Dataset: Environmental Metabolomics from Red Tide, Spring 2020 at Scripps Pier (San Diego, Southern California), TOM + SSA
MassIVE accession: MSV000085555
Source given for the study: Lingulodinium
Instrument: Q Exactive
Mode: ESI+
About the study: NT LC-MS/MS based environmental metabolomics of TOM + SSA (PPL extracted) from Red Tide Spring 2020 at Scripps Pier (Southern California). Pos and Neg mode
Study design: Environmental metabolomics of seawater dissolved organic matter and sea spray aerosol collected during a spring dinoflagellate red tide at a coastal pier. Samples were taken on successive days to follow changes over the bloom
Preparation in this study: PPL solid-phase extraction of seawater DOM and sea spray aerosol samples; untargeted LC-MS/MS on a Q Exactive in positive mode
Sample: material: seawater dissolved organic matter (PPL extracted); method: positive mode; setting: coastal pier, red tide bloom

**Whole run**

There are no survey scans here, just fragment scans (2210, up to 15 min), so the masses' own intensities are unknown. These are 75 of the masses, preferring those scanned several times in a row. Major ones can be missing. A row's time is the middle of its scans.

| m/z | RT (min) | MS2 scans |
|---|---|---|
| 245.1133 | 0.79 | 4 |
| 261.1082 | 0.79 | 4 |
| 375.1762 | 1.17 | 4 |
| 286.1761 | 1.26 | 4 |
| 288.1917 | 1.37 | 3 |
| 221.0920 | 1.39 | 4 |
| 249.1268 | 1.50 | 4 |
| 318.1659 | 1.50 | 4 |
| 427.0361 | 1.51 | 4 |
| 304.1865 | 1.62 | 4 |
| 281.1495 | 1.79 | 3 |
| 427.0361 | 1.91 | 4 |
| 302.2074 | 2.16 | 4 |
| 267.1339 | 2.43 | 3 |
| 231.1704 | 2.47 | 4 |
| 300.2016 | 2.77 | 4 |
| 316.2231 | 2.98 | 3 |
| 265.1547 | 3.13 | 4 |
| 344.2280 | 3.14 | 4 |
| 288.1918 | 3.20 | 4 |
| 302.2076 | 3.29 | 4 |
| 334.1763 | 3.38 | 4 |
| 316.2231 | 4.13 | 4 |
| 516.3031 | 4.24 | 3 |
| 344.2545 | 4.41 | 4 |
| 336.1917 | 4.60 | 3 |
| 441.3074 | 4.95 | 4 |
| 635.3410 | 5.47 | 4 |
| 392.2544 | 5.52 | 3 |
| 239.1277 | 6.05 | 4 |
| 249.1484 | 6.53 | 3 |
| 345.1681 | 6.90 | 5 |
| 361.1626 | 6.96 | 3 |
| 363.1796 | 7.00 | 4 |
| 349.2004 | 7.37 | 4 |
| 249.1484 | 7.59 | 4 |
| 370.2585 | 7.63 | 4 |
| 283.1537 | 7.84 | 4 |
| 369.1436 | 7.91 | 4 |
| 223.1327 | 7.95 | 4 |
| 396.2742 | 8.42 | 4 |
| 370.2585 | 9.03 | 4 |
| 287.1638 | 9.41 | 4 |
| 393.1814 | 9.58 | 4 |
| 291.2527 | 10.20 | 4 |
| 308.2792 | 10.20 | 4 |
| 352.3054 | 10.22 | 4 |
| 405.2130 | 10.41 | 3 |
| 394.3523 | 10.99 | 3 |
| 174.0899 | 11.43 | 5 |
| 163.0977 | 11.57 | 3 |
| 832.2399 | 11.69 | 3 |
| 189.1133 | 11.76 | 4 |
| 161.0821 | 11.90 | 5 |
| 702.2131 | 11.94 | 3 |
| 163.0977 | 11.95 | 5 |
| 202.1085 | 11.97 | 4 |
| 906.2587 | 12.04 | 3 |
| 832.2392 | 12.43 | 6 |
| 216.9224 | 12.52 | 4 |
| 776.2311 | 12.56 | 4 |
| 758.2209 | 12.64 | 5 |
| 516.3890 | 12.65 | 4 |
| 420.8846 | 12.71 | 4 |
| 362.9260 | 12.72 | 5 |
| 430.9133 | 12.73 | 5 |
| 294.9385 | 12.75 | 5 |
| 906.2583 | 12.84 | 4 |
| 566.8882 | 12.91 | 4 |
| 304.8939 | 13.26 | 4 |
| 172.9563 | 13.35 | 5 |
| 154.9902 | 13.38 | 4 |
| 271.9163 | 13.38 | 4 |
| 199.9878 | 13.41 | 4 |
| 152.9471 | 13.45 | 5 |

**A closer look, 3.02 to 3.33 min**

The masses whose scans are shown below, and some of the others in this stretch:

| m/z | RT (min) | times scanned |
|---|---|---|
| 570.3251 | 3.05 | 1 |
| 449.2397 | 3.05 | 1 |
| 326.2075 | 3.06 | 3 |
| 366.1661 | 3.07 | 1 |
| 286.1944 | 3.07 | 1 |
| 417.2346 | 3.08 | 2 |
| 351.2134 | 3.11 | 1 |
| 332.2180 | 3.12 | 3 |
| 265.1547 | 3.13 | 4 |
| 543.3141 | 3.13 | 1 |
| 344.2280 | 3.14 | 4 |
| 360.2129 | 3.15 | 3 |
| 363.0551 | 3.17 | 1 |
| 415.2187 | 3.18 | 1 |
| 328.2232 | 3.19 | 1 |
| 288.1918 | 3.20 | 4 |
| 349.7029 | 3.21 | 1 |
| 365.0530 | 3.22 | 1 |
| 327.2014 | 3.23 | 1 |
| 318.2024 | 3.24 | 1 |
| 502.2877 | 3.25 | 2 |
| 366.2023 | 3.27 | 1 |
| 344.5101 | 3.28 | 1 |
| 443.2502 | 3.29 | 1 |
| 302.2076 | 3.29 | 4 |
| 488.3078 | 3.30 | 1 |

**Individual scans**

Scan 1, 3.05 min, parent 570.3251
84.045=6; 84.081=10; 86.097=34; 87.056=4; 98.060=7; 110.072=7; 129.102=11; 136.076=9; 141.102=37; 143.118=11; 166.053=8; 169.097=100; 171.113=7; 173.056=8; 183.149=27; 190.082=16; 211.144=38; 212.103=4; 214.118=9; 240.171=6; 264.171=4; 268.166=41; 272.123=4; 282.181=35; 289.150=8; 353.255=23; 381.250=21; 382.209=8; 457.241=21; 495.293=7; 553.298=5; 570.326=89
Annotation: Small ions: 143.118 C7H15N2O+, 141.102 C7H13N2O+, 129.102 C6H13N2O+, 86.097 C5H12N+, 84.081 C5H10N+. Formula: undetermined. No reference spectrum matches.

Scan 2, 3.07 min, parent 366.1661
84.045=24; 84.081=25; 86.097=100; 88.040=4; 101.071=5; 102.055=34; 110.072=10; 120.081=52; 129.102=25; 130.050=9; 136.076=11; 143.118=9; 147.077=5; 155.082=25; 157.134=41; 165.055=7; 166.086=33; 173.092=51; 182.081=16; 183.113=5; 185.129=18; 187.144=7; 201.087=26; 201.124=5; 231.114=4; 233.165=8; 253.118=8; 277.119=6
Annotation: Fragment formulas: 173.092 C7H13N2O3+, 166.086 C9H12NO2+, 157.134 C8H17N2O+, 120.081 C8H10N+, 102.055 C4H8NO2+, 86.097 C5H12N+. Ion C17H24N3O6+, likely [M+H]+ of C17H23N3O6; structure open. Confidence 0.97.
Candidates for C17H23N3O6 [M+H]+, with the chance of each: Glu-Ala-Phe, CC(NC(=O)C(N)CCC(=O)O)C(=O)NC(Cc1ccccc1)C(=O)O (0.48) | Ala-Glu-Phe, CC(N)C(=O)NC(CCC(=O)O)C(=O)NC(Cc1ccccc1)C(=O)O (0.05) | other (0.47)

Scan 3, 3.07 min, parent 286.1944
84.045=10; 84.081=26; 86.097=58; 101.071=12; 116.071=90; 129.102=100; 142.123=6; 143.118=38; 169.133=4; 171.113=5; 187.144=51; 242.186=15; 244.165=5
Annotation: Small ions: 143.118 C7H15N2O+, 129.102 C6H13N2O+, 101.071 C4H9N2O+, 86.097 C5H12N+, 84.081 C5H10N+. Formula: undetermined. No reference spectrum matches.

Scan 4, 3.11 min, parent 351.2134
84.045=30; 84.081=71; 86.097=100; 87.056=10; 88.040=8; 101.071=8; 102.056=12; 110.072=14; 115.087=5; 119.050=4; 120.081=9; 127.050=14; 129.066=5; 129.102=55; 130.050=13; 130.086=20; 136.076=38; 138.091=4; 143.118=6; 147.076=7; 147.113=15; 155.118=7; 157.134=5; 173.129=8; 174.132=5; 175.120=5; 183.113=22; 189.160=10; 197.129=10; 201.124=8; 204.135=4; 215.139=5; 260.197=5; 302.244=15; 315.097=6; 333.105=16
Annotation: Small ions: 136.076 C8H10NO+, 129.102 C6H13N2O+, 86.097 C5H12N+, 84.081 C5H10N+, 84.045 C4H6NO+. Ranked ion formulas (unconfirmed): C16H27N6O3+, score 0.13. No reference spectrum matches.

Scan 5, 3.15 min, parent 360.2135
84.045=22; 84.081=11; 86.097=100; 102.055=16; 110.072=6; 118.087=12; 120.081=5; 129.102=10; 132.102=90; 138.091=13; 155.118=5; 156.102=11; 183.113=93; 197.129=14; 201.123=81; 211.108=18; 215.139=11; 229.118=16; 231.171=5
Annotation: Fragment formulas: 183.113 C9H15N2O2+, 132.102 C6H14NO2+, 86.097 C5H12N+. [M+H]+ of C16H29N3O6; a weak lead is Glu-Leu-Val, CC(C)CC(NC(=O)C(N)CCC(=O)O)C(=O)NC(C(=O)O)C(C)C or something close to it. Confidence 0.51.

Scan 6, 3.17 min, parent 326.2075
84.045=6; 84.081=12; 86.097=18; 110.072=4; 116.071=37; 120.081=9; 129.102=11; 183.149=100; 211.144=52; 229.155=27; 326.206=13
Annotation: Assigned ions: 229.155 C11H21N2O3+, 211.144 C11H19N2O2+, 183.149 C10H19N2O+, 116.071 C5H10NO2+, 86.097 C5H12N+, 84.081 C5H10N+. Ion C16H28N3O4+, likely [M+H]+ of C16H27N3O4; structure open. Confidence 0.98.
Candidates for C16H27N3O4 [M+H]+, with the chance of each: Pro-Ile-Pro, CCC(C)C(NC(=O)C1CCCN1)C(=O)N1CCCC1C(=O)O (0.47) | Pro-Leu-Pro, CC(C)CC(NC(=O)C1CCCN1)C(=O)N1CCCC1C(=O)O (0.14) | other (0.39)

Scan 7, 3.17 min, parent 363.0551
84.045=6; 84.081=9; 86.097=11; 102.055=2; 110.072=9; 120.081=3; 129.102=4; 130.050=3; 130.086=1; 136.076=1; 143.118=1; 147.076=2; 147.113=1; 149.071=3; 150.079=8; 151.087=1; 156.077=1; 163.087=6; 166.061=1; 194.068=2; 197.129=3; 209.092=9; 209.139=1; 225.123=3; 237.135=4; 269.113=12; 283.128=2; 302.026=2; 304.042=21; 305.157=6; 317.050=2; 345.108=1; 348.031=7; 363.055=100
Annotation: Small ions: 129.102 C6H13N2O+, 110.072 C5H8N3+, 86.097 C5H12N+, 84.081 C5H10N+, 84.045 C4H6NO+. Formula: undetermined. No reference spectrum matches.

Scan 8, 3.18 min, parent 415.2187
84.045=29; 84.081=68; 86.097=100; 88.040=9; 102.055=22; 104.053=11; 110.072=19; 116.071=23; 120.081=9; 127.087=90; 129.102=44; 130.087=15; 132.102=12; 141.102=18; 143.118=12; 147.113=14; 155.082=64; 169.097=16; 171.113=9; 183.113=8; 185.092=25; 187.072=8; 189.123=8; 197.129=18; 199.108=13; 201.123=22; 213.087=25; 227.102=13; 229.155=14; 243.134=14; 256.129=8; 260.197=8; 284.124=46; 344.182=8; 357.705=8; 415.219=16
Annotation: Assigned product ions: 127.087 C6H11N2O+, 86.097 C5H12N+, 84.081 C5H10N+. Ion C18H31N4O7+, likely [M+H]+ of C18H30N4O7; structure open. Confidence 0.99.

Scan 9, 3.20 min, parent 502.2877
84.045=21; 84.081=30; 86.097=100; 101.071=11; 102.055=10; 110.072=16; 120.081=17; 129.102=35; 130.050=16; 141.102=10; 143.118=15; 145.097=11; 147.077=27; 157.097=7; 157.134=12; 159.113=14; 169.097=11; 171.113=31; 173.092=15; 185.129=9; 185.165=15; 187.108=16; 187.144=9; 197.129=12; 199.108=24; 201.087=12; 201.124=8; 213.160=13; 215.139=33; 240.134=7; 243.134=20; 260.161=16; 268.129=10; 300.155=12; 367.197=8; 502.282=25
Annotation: Fragment formulas: 129.102 C6H13N2O+, 86.097 C5H12N+. Ion formula probably C22H40N5O8+. Confidence 0.60.

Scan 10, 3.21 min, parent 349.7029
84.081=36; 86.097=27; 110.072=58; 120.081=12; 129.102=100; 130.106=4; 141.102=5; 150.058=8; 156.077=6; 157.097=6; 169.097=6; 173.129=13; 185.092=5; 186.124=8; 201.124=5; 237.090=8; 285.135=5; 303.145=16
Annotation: Small ions: 129.102 C6H13N2O+, 120.081 C8H10N+, 86.097 C5H12N+, 84.081 C5H10N+. Formula: undetermined. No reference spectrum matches.

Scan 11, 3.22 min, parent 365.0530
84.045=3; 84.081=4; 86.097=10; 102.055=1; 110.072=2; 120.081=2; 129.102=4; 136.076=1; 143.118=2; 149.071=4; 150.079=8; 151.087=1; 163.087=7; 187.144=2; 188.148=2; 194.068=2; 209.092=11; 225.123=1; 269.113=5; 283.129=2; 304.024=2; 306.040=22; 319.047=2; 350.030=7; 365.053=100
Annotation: Precursor loses CH2O2 to 319.047. Small ions: 129.102 C6H13N2O+, 120.081 C8H10N+, 86.097 C5H12N+, 84.081 C5H10N+, 84.045 C4H6NO+. Ranked ion formulas (unconfirmed): C16H14ClN2O6+, score 0.33. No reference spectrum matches.

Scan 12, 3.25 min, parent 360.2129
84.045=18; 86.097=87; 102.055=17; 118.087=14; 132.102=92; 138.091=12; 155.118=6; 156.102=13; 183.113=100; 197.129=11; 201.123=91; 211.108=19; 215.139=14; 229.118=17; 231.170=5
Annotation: Fragment formulas: 201.123 C9H17N2O3+, 183.113 C9H15N2O2+, 132.102 C6H14NO2+, 86.097 C5H12N+. [M+H]+ of C16H29N3O6; a weak lead is Glu-Val-Leu, CC(C)CC(NC(=O)C(NC(=O)C(N)CCC(=O)O)C(C)C)C(=O)O or something close to it. Confidence 0.50.

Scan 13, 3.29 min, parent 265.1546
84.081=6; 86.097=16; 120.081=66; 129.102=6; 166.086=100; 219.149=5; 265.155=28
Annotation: Peaks explained: 166.086 C9H12NO2+, 120.081 C8H10N+, 86.097 C5H12N+. Ion C14H21N2O3+, likely [M+H]+ of C14H20N2O3; structure open. Confidence 0.99. Class: Carboxylic acids and derivatives.

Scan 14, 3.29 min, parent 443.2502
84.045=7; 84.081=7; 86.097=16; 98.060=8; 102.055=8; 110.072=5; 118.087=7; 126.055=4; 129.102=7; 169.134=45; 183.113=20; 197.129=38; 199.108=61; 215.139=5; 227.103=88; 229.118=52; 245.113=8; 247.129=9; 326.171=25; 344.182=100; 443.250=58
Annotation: Fragment formulas: 344.182 C15H26N3O6+, 229.118 C10H17N2O4+, 227.103 C10H15N2O4+, 199.108 C9H15N2O3+. Ion C20H35N4O7+, likely [M+H]+ of C20H34N4O7; structure open. Confidence 1.00. Class: Polypeptides.
Candidates for C20H34N4O7 [M+H]+, with the chance of each: CC(C)C(N)C(=O)N1CCCC1C(=O)NC(CCC(=O)O)C(=O)NC(C(=O)O)C(C)C (in silico) (0.12) | other (0.88)

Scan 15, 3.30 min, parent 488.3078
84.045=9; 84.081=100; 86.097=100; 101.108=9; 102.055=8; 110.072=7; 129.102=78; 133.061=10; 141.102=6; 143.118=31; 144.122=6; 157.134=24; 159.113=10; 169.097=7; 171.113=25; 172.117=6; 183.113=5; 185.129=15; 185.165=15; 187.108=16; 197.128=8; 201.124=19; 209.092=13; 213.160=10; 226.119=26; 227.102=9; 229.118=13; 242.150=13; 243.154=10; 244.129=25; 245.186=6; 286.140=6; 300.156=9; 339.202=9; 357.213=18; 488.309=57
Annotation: Peaks explained: 226.119 C10H16N3O3+, 171.113 C8H15N2O2+, 143.118 C7H15N2O+, 129.102 C6H13N2O+, 86.097 C5H12N+, 84.081 C5H10N+. Ion C22H42N5O7+, likely [M+H]+ of C22H41N5O7; structure open. Confidence 0.81.

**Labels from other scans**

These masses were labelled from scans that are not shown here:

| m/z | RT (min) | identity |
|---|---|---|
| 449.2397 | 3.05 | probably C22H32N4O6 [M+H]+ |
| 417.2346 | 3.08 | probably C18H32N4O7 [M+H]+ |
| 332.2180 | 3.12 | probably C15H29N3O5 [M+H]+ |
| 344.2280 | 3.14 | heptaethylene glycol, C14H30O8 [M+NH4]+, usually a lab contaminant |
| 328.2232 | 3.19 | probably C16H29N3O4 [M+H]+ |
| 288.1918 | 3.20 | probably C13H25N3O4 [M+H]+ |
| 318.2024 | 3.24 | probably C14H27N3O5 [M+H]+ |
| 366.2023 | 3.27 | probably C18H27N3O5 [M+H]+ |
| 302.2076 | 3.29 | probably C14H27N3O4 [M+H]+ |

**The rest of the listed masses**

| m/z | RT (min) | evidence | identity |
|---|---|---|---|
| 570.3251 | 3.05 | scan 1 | not assigned |
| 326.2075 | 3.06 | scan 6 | probably C16H27N3O4 [M+H]+ |
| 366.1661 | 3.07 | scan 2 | probably C17H23N3O6 [M+H]+ |
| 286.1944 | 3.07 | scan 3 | not assigned |
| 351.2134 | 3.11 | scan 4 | not assigned |
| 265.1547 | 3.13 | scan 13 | probably C14H20N2O3 [M+H]+ |
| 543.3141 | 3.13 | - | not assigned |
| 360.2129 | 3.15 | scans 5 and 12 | tentatively Glu-Leu-Val or an isomer, C16H29N3O6 [M+H]+ |
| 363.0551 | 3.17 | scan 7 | not assigned |
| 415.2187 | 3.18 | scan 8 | probably C18H30N4O7 [M+H]+ |
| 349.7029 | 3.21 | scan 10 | not assigned |
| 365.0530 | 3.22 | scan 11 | not assigned |
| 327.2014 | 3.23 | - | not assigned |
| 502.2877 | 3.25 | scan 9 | tentatively C22H40N5O8+ |
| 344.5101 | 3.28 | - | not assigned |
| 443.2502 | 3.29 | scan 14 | probably C20H34N4O7 [M+H]+ |
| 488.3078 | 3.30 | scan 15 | probably C22H41N5O7 [M+H]+ |